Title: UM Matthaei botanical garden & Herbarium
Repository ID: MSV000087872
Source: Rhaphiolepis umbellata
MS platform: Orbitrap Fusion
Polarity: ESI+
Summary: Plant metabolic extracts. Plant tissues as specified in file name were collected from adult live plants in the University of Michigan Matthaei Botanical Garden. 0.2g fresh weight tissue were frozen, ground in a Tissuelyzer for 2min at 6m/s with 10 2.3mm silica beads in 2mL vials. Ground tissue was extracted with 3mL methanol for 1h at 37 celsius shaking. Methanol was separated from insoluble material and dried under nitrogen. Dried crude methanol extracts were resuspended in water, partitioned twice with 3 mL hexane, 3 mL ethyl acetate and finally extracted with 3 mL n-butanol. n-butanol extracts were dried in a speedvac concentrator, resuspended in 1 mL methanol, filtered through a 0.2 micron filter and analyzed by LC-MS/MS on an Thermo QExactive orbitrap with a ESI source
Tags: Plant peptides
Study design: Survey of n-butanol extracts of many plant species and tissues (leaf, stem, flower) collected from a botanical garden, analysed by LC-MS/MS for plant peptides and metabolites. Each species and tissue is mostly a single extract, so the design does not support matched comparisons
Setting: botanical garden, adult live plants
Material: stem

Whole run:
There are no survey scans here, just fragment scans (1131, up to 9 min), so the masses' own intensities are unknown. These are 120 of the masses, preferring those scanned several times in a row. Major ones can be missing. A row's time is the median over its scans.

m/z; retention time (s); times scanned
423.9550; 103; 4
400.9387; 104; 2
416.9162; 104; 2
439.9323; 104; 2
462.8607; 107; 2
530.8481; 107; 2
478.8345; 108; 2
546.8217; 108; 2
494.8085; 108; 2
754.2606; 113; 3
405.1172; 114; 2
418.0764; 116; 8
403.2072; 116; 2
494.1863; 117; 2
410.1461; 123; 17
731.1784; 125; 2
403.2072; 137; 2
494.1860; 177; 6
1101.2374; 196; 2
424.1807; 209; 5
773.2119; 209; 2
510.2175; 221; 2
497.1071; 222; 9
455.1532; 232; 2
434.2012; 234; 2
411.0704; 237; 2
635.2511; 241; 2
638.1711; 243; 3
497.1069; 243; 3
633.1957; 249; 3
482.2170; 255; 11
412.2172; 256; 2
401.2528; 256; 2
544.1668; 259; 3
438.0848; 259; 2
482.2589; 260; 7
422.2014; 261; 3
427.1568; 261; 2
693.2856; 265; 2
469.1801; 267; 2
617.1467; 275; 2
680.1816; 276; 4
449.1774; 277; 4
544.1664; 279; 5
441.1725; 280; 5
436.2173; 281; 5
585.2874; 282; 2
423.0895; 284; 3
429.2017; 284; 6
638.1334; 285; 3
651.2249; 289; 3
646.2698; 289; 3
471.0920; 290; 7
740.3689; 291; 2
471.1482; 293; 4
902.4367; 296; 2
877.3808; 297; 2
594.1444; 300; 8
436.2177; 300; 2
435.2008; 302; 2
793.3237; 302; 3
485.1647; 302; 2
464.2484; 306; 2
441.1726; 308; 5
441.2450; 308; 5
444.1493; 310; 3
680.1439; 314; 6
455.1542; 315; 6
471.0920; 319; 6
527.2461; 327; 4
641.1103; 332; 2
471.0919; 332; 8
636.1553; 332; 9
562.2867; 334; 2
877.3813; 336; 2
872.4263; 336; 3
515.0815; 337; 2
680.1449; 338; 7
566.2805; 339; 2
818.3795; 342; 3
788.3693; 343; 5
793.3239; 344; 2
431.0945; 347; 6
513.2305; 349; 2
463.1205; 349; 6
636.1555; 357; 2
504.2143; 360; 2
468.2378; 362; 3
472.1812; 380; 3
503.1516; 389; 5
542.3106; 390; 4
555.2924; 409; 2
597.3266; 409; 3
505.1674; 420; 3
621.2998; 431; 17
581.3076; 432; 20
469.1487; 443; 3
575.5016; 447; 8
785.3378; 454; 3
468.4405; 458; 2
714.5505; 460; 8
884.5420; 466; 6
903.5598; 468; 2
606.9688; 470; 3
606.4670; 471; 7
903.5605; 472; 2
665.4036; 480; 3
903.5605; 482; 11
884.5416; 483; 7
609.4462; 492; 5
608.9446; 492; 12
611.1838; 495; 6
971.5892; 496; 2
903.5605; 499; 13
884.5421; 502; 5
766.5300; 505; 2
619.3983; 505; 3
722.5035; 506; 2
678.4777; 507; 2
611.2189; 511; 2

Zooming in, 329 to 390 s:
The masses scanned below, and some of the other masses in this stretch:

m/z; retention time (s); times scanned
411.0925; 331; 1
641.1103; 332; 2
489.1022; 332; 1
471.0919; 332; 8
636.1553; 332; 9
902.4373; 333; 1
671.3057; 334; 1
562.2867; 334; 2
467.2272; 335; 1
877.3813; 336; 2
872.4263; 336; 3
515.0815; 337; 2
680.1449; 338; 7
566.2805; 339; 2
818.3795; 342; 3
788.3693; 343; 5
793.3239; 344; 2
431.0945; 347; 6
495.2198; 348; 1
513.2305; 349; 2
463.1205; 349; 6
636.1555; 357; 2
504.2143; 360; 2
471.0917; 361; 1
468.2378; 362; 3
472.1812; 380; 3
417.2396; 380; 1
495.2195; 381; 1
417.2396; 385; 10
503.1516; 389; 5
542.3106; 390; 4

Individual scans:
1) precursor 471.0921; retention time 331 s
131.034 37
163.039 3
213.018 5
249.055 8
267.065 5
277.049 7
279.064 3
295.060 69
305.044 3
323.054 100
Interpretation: Tentative composition C23H19O11+.
Peaks:
131.034 = C5H7O4+
249.055 = C16H9O3+
267.065 = C16H11O4+
277.049 = C17H9O4+ (loss of C6H10O7)
295.060 = C17H11O5+ (loss of C6H8O6)
323.054 = C18H11O6+ (loss of C5H8O5)

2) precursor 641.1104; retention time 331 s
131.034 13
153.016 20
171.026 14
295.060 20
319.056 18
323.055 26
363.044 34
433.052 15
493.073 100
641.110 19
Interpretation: Tentative composition C28H26NaO16+. Another ion of the same compound would help confirm this.
Peaks:
131.034 = C5H7O4+
153.016 = C5H6NaO4+
171.026 = C5H8NaO5+
295.060 = C17H11O5+
319.056 = C17H12NaO5+
323.055 = C18H11O6+
433.052 = C21H14NaO9+
493.073 = C23H18NaO11+ (loss of C5H8O5)
641.110 = precursor

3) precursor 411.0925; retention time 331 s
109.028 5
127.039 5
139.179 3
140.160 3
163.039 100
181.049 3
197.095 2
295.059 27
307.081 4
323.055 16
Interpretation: Composition C18H19O11+; not identified further.
Peaks:
109.028 = C6H5O2+
127.039 = C6H7O3+
163.039 = C9H7O3+
295.059 = C17H11O5+

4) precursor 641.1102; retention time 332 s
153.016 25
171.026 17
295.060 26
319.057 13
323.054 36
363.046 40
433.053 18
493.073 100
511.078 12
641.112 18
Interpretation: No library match. Ranked ion formulas (unconfirmed): C28H26NaO16+ 0.86. The first would be C28H26O16 as [M+Na]+. Under C28H26NaO16+: fragments: 493.073 C23H18NaO11+, 433.053 C21H14NaO9+, 363.046 C18H12NaO7+, 323.054 C18H11O6+, 319.057 C17H12NaO5+, 295.060 C17H11O5+, 171.026 C5H8NaO5+, 153.016 C5H6NaO4+.

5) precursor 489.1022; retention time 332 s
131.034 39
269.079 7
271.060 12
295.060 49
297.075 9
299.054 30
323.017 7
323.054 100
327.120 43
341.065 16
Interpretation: Tentative composition C23H21O12+.
Peaks:
131.034 = C5H7O4+
271.060 = C15H11O5+
295.060 = C17H11O5+ (loss of C6H10O7)
297.075 = C17H13O5+ (loss of C6H8O7)
299.054 = C16H11O6+ (loss of C7H10O6)
323.054 = C18H11O6+ (loss of C5H10O6)
341.065 = C18H13O7+ (loss of C5H8O5)

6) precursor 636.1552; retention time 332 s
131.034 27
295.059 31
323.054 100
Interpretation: Level 4: C28H30NO16+.
Peaks:
131.034 = C5H7O4+
295.059 = C17H11O5+
323.054 = C18H11O6+

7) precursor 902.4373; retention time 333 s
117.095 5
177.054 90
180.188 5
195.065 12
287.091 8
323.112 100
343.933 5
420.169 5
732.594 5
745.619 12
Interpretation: Ion C43H68NO19+, likely [M+NH4]+ of C43H64O19; structure open.
Peaks:
177.054 = C10H9O3+
195.065 = C10H11O4+
287.091 = C16H15O5+
323.112 = C16H19O7+

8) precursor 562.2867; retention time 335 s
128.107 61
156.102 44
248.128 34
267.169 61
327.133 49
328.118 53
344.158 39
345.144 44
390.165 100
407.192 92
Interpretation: Ion C27H40N5O8+, likely [M+H]+ of C27H39N5O8; structure open. Likely class: Carboxylic acids and derivatives.
Peaks:
128.107 = C7H14NO+
156.102 = C8H14NO2+
248.128 = C14H18NO3+
267.169 = C14H23N2O3+
327.133 = C18H19N2O4+
328.118 = C18H18NO5+
344.158 = C15H24N2O7+•
345.144 = C18H21N2O5+
390.165 = C19H24N3O6+ (loss of C8H16N2O2)
407.192 = C19H27N4O6+ (loss of C8H13NO2)

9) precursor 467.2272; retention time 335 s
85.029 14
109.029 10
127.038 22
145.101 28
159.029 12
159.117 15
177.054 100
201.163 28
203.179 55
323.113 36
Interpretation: Composition C24H35O9+; not identified further. Likely class: Prenol lipids. A better scan would help confirm this.
Peaks:
85.029 = C4H5O2+
109.029 = C6H5O2+
127.038 = C6H7O3+
145.101 = C11H13+
159.029 = C6H7O5+
159.117 = C12H15+
177.054 = C10H9O3+
201.163 = C15H21+
203.179 = C15H23+
323.113 = C16H19O7+ (loss of C8H16O2)

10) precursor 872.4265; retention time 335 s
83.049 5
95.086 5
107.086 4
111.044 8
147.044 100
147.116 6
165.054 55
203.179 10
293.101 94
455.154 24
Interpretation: Ion C42H66NO18+, likely [M+NH4]+ of C42H62O18; structure open.
Peaks:
83.049 = C5H7O+
95.086 = C7H11+
107.086 = C8H11+
111.044 = C6H7O2+
147.044 = C9H7O2+
147.116 = C11H15+
165.054 = C9H9O3+
203.179 = C15H23+
293.101 = C15H17O6+
455.154 = C21H27O11+

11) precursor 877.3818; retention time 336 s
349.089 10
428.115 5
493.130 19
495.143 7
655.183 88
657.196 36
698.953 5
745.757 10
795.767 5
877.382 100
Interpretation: Comes out with scan 10, and the two masses fit one molecule, C42H62O18, as [M+NH4]+ there and [M+Na]+ here. So this ion is probably C42H62NaO18+.
Peaks:
349.089 = C15H18NaO8+
493.130 = C21H26NaO12+
655.183 = C27H36NaO17+
877.382 = precursor

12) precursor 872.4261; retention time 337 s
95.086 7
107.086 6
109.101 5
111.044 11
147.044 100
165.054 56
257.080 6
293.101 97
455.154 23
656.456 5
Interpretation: Ion C42H66NO18+, likely [M+NH4]+ of C42H62O18; structure open.
Peaks:
95.086 = C7H11+
107.086 = C8H11+
109.101 = C8H13+
111.044 = C6H7O2+
147.044 = C9H7O2+
165.054 = C9H9O3+
257.080 = C15H13O4+
293.101 = C15H17O6+
455.154 = C21H27O11+

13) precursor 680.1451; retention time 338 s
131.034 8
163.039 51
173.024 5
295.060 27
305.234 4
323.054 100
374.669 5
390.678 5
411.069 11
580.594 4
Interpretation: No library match. Ranked ion formulas (unconfirmed): C21H36N3O18P2+ 0.10. Fragments with one fitting formula: 131.034 C5H7O4+.

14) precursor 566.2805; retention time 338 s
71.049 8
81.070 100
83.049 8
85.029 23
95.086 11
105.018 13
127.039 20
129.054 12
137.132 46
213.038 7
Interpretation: Ion C25H44NO13+, likely [M+NH4]+ of C25H40O13; structure open.
Peaks:
71.049 = C4H7O+
81.070 = C6H9+
83.049 = C5H7O+
85.029 = C4H5O2+
95.086 = C7H11+
105.018 = C3H5O4+
127.039 = C6H7O3+
129.054 = C6H9O3+
137.132 = C10H17+
213.038 = C9H9O6+

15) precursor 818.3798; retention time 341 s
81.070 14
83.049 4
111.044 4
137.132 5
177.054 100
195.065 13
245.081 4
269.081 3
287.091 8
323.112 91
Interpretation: Tentative composition C38H60NO18+. Another ion of the same compound would help confirm this.
Peaks:
81.070 = C6H9+
137.132 = C10H17+
177.054 = C10H9O3+
195.065 = C10H11O4+
287.091 = C16H15O5+
323.112 = C16H19O7+

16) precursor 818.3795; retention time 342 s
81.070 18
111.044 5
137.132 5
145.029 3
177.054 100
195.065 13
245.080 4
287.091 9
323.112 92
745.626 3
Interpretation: Tentative composition C38H60NO18+. Another ion of the same compound would help confirm this.
Peaks:
81.070 = C6H9+
111.044 = C6H7O2+
137.132 = C10H17+
177.054 = C10H9O3+
195.065 = C10H11O4+
287.091 = C16H15O5+
323.112 = C16H19O7+

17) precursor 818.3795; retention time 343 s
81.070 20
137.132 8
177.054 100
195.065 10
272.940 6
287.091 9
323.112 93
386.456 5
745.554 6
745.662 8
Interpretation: Ion C38H60NO18+, likely [M+NH4]+ of C38H56O18; structure open. Another ion of the same compound would help confirm this.
Peaks:
81.070 = C6H9+
137.132 = C10H17+
177.054 = C10H9O3+
195.065 = C10H11O4+
287.091 = C16H15O5+
323.112 = C16H19O7+

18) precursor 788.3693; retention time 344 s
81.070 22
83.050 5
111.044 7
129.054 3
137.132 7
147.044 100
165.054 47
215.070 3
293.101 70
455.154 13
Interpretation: Ion C37H58NO17+, likely [M+NH4]+ of C37H54O17; structure open.
Peaks:
81.070 = C6H9+
83.050 = C5H7O+
111.044 = C6H7O2+
137.132 = C10H17+
147.044 = C9H7O2+
165.054 = C9H9O3+
293.101 = C15H17O6+
455.154 = C21H27O11+

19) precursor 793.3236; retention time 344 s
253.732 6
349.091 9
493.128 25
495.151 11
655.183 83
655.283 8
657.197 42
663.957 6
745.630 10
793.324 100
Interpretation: Appears at about the same time as scan 18, and the two masses fit one molecule, C37H54O17, as [M+NH4]+ there and [M+Na]+ here. So this ion is probably C37H54NaO17+.
Peaks:
349.091 = C17H17O8+
655.183 = C27H36NaO17+ (loss of C10H18)
793.324 = precursor

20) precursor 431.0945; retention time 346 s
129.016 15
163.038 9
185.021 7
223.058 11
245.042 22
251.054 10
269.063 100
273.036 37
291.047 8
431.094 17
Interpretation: Ion C19H20NaO10+, likely [M+Na]+ of C19H20O10; structure open.
Peaks:
129.016 = C3H6NaO4+
163.038 = C9H7O3+
185.021 = C9H6NaO3+
223.058 = C9H12NaO5+
245.042 = C11H10NaO5+ (loss of C8H10O5)
251.054 = C12H11O6+ (loss of C7H9NaO4)
269.063 = C10H14NaO7+ (loss of C9H6O3)
273.036 = C12H10NaO6+ (loss of C7H10O4)
291.047 = C12H12NaO7+ (loss of C7H8O3)
431.094 = precursor

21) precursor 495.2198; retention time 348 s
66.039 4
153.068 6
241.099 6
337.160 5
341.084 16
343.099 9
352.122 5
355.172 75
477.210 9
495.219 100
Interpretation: Ion C23H36NaO10+, likely [M+Na]+ of C23H36O10; structure open.
Peaks:
341.084 = C13H18NaO9+ (loss of C10H18O)
343.099 = C13H20NaO9+ (loss of C10H16O)
355.172 = C16H28NaO7+ (loss of C7H8O3)
495.219 = precursor

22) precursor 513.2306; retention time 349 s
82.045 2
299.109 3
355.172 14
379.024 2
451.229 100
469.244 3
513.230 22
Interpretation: Tentative composition C23H38NaO11+. Another ion of the same compound would help confirm this.
Peaks:
355.172 = C16H28NaO7+ (loss of C7H10O4)
451.229 = C22H36NaO8+ (loss of CH2O3)
513.230 = precursor

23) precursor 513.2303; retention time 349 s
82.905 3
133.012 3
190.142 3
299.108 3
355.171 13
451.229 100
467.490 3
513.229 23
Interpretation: Tentative composition C23H38NaO11+. Another ion of the same compound would help confirm this.
Peaks:
451.229 = C22H36NaO8+ (loss of CH2O3)
513.229 = precursor

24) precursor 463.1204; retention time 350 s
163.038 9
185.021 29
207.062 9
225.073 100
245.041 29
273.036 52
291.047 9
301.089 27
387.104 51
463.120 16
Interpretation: Ion C20H24NaO11+, likely [M+Na]+ of C20H24O11; structure open.
Peaks:
163.038 = C9H7O3+
185.021 = C9H6NaO3+
207.062 = C9H12NaO4+
225.073 = C9H14NaO5+
245.041 = C11H10NaO5+
273.036 = C12H10NaO6+ (loss of C8H14O5)
291.047 = C12H12NaO7+ (loss of C8H12O4)
301.089 = C11H18NaO8+ (loss of C9H6O3)
387.104 = C18H20NaO8+ (loss of C2H4O3)
463.120 = precursor

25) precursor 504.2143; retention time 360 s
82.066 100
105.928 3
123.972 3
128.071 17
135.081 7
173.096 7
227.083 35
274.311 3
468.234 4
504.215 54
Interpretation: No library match. No confident formula. Fragments with one fitting formula: 135.081 C9H11O+, 128.071 C6H10NO2+.

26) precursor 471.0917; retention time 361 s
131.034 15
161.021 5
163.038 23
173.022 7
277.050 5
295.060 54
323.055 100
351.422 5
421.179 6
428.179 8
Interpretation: Tentative composition C23H19O11+.
Peaks:
131.034 = C5H7O4+
163.038 = C9H7O3+
277.050 = C17H9O4+ (loss of C6H10O7)
295.060 = C17H11O5+ (loss of C6H8O6)
323.055 = C18H11O6+ (loss of C5H8O5)

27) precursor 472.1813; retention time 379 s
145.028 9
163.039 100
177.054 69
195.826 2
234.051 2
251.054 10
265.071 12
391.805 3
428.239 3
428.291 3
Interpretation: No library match. Ranked ion formulas (unconfirmed): C21H30NO11+ 0.49.

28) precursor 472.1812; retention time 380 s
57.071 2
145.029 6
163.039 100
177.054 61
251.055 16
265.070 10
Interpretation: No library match. Ranked ion formulas (unconfirmed): C21H30NO11+ 0.79. The first would be C21H26O11 as [M+NH4]+. Under C21H30NO11+: assigned ions: 265.070 C13H13O6+, 251.055 C12H11O6+, 177.054 C10H9O3+, 163.039 C9H7O3+, 145.029 C9H5O2+.

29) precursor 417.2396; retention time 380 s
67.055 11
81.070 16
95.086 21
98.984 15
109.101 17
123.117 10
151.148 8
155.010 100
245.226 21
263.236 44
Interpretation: Tentative composition C21H38O6P+.
Peaks:
67.055 = C5H7+
81.070 = C6H9+
95.086 = C7H11+
98.984 = H4O4P+
109.101 = C8H13+
123.117 = C9H15+
151.148 = C11H19+
155.010 = C3H8O5P+
245.226 = C18H29+ (loss of C3H9O6P)
263.236 = C18H31O+ (loss of C3H7O5P)
Candidates for C21H37O6P [M+H]+, with the chance of each:
CPA(18:2(9Z,12Z)/0:0), CCCCCC=CCC=CCCCCCCCC(=O)OCC1COP(=O)(O)O1, p=0.41
other, p=0.59

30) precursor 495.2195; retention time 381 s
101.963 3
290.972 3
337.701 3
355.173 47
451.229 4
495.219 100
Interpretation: Tentative composition C23H36NaO10+.
Peaks:
355.173 = C16H28NaO7+ (loss of C7H8O3)
451.229 = C22H36NaO8+ (loss of CO2)
495.219 = precursor

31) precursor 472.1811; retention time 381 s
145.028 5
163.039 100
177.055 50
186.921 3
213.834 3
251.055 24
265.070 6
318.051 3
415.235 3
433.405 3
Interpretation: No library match. Ranked ion formulas (unconfirmed): C21H30NO11+ 0.71. The first would be C21H26O11 as [M+NH4]+. Under C21H30NO11+: peaks explained: 265.070 C13H13O6+, 251.055 C12H11O6+, 177.055 C10H9O3+, 163.039 C9H7O3+, 145.028 C9H5O2+.

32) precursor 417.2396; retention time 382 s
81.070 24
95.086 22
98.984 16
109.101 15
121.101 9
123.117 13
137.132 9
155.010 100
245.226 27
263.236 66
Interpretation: Tentative composition C21H38O6P+.
Peaks:
81.070 = C6H9+
95.086 = C7H11+
98.984 = H4O4P+
109.101 = C8H13+
121.101 = C9H13+
123.117 = C9H15+
137.132 = C10H17+
155.010 = C3H8O5P+
245.226 = C18H29+ (loss of C3H9O6P)
263.236 = C18H31O+ (loss of C3H7O5P)
Candidates for C21H37O6P [M+H]+, with the chance of each:
CPA(18:2(9Z,12Z)/0:0), CCCCCC=CCC=CCCCCCCCC(=O)OCC1COP(=O)(O)O1, p=0.41
other, p=0.59

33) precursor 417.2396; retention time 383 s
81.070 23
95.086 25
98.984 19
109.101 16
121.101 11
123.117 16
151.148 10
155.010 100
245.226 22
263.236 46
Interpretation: Tentative composition C21H38O6P+.
Peaks:
81.070 = C6H9+
95.086 = C7H11+
98.984 = H4O4P+
109.101 = C8H13+
121.101 = C9H13+
123.117 = C9H15+
151.148 = C11H19+
155.010 = C3H8O5P+
245.226 = C18H29+ (loss of C3H9O6P)
263.236 = C18H31O+ (loss of C3H7O5P)
Candidates for C21H37O6P [M+H]+, with the chance of each:
CPA(18:2(9Z,12Z)/0:0), CCCCCC=CCC=CCCCCCCCC(=O)OCC1COP(=O)(O)O1, p=0.41
other, p=0.59

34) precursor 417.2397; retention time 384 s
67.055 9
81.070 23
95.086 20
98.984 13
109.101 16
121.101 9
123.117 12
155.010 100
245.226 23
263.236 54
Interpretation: Tentative composition C21H38O6P+.
Peaks:
67.055 = C5H7+
81.070 = C6H9+
95.086 = C7H11+
98.984 = H4O4P+
109.101 = C8H13+
121.101 = C9H13+
123.117 = C9H15+
155.010 = C3H8O5P+
245.226 = C18H29+ (loss of C3H9O6P)
263.236 = C18H31O+ (loss of C3H7O5P)
Candidates for C21H37O6P [M+H]+, with the chance of each:
CPA(18:2(9Z,12Z)/0:0), CCCCCC=CCC=CCCCCCCCC(=O)OCC1COP(=O)(O)O1, p=0.41
other, p=0.59

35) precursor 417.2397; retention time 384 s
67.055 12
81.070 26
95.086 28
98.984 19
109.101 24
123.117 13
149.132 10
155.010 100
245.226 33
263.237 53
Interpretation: Tentative composition C21H38O6P+.
Peaks:
67.055 = C5H7+
81.070 = C6H9+
95.086 = C7H11+
98.984 = H4O4P+
109.101 = C8H13+
123.117 = C9H15+
149.132 = C11H17+
155.010 = C3H8O5P+
245.226 = C18H29+ (loss of C3H9O6P)
263.237 = C18H31O+ (loss of C3H7O5P)
Candidates for C21H37O6P [M+H]+, with the chance of each:
CPA(18:2(9Z,12Z)/0:0), CCCCCC=CCC=CCCCCCCCC(=O)OCC1COP(=O)(O)O1, p=0.41
other, p=0.59

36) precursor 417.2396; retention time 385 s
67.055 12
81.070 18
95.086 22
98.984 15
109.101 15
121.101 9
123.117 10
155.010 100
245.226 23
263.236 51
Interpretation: Tentative composition C21H38O6P+.
Peaks:
67.055 = C5H7+
81.070 = C6H9+
95.086 = C7H11+
98.984 = H4O4P+
109.101 = C8H13+
121.101 = C9H13+
123.117 = C9H15+
155.010 = C3H8O5P+
245.226 = C18H29+ (loss of C3H9O6P)
263.236 = C18H31O+ (loss of C3H7O5P)
Candidates for C21H37O6P [M+H]+, with the chance of each:
CPA(18:2(9Z,12Z)/0:0), CCCCCC=CCC=CCCCCCCCC(=O)OCC1COP(=O)(O)O1, p=0.41
other, p=0.59

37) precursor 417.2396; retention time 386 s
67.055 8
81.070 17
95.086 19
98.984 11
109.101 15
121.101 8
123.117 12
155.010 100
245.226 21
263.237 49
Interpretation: Tentative composition C21H38O6P+.
Peaks:
67.055 = C5H7+
81.070 = C6H9+
95.086 = C7H11+
98.984 = H4O4P+
109.101 = C8H13+
121.101 = C9H13+
123.117 = C9H15+
155.010 = C3H8O5P+
245.226 = C18H29+ (loss of C3H9O6P)
263.237 = C18H31O+ (loss of C3H7O5P)
Candidates for C21H37O6P [M+H]+, with the chance of each:
CPA(18:2(9Z,12Z)/0:0), CCCCCC=CCC=CCCCCCCCC(=O)OCC1COP(=O)(O)O1, p=0.41
other, p=0.59

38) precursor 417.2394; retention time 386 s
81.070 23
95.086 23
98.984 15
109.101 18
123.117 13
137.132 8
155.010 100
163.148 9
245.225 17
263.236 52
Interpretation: Tentative composition C21H38O6P+.
Peaks:
81.070 = C6H9+
95.086 = C7H11+
98.984 = H4O4P+
109.101 = C8H13+
123.117 = C9H15+
137.132 = C10H17+
155.010 = C3H8O5P+
163.148 = C12H19+
245.225 = C18H29+ (loss of C3H9O6P)
263.236 = C18H31O+ (loss of C3H7O5P)
Candidates for C21H37O6P [M+H]+, with the chance of each:
CPA(18:2(9Z,12Z)/0:0), CCCCCC=CCC=CCCCCCCCC(=O)OCC1COP(=O)(O)O1, p=0.41
other, p=0.59

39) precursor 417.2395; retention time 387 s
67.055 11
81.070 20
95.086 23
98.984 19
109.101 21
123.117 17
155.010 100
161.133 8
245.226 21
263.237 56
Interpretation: Tentative composition C21H38O6P+.
Peaks:
67.055 = C5H7+
81.070 = C6H9+
95.086 = C7H11+
98.984 = H4O4P+
109.101 = C8H13+
123.117 = C9H15+
155.010 = C3H8O5P+
161.133 = C12H17+
245.226 = C18H29+ (loss of C3H9O6P)
263.237 = C18H31O+ (loss of C3H7O5P)
Candidates for C21H37O6P [M+H]+, with the chance of each:
CPA(18:2(9Z,12Z)/0:0), CCCCCC=CCC=CCCCCCCCC(=O)OCC1COP(=O)(O)O1, p=0.41
other, p=0.59

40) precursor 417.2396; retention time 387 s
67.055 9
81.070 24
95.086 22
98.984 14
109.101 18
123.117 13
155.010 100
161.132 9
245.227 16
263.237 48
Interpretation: Tentative composition C21H38O6P+.
Peaks:
67.055 = C5H7+
81.070 = C6H9+
95.086 = C7H11+
98.984 = H4O4P+
109.101 = C8H13+
123.117 = C9H15+
155.010 = C3H8O5P+
161.132 = C12H17+
245.227 = C18H29+ (loss of C3H9O6P)
263.237 = C18H31O+ (loss of C3H7O5P)
Candidates for C21H37O6P [M+H]+, with the chance of each:
CPA(18:2(9Z,12Z)/0:0), CCCCCC=CCC=CCCCCCCCC(=O)OCC1COP(=O)(O)O1, p=0.41
other, p=0.59

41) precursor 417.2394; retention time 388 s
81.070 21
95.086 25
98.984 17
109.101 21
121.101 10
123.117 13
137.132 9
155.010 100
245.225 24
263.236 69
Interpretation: Tentative composition C21H38O6P+.
Peaks:
81.070 = C6H9+
95.086 = C7H11+
98.984 = H4O4P+
109.101 = C8H13+
121.101 = C9H13+
123.117 = C9H15+
137.132 = C10H17+
155.010 = C3H8O5P+
245.225 = C18H29+ (loss of C3H9O6P)
263.236 = C18H31O+ (loss of C3H7O5P)
Candidates for C21H37O6P [M+H]+, with the chance of each:
CPA(18:2(9Z,12Z)/0:0), CCCCCC=CCC=CCCCCCCCC(=O)OCC1COP(=O)(O)O1, p=0.41
other, p=0.59

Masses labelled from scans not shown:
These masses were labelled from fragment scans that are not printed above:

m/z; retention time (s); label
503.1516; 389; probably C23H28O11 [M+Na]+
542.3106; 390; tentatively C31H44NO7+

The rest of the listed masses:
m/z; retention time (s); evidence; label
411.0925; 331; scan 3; C18H19O11+
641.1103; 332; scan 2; tentatively C28H26NaO16+
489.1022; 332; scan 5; tentatively C23H21O12+
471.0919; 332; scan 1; tentatively C23H19O11+
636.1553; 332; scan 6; C28H30NO16+
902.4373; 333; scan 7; probably C43H64O19 [M+NH4]+
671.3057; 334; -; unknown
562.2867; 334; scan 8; probably C27H39N5O8 [M+H]+
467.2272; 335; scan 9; probably C24H35O9+
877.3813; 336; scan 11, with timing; probably [M+Na]+ of the molecule that gives 872.4263 (C42H62O18)
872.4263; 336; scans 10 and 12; probably C42H62O18 [M+NH4]+
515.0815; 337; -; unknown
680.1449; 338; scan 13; unknown
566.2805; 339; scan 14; probably C25H40O13 [M+NH4]+
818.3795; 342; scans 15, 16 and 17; probably C38H56O18 [M+NH4]+
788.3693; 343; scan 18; probably C37H54O17 [M+NH4]+
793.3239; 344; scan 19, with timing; probably [M+Na]+ of the molecule that gives 788.3693 (C37H54O17)
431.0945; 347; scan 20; probably C19H20O10 [M+Na]+
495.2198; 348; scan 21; probably C23H36O10 [M+Na]+
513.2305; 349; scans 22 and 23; tentatively C23H38NaO11+
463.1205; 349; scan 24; probably C20H24O11 [M+Na]+
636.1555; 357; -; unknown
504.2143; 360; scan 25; unknown
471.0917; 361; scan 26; tentatively C23H19O11+
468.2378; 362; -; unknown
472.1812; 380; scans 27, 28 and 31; unknown
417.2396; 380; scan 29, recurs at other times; tentatively C21H38O6P+ (perhaps background, or a peak's tail)
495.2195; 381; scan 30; tentatively C23H36NaO10+
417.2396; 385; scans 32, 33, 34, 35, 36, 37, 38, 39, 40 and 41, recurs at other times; tentatively C21H38O6P+ (perhaps background, or a peak's tail)

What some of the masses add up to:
- At 336 s, 2 masses probably come from one molecule, C42H62O18: 872.4263 [M+NH4]+ and 877.3813 [M+Na]+.
- At 343 s, 2 masses probably come from one molecule, C37H54O17: 788.3693 [M+NH4]+ and 793.3239 [M+Na]+.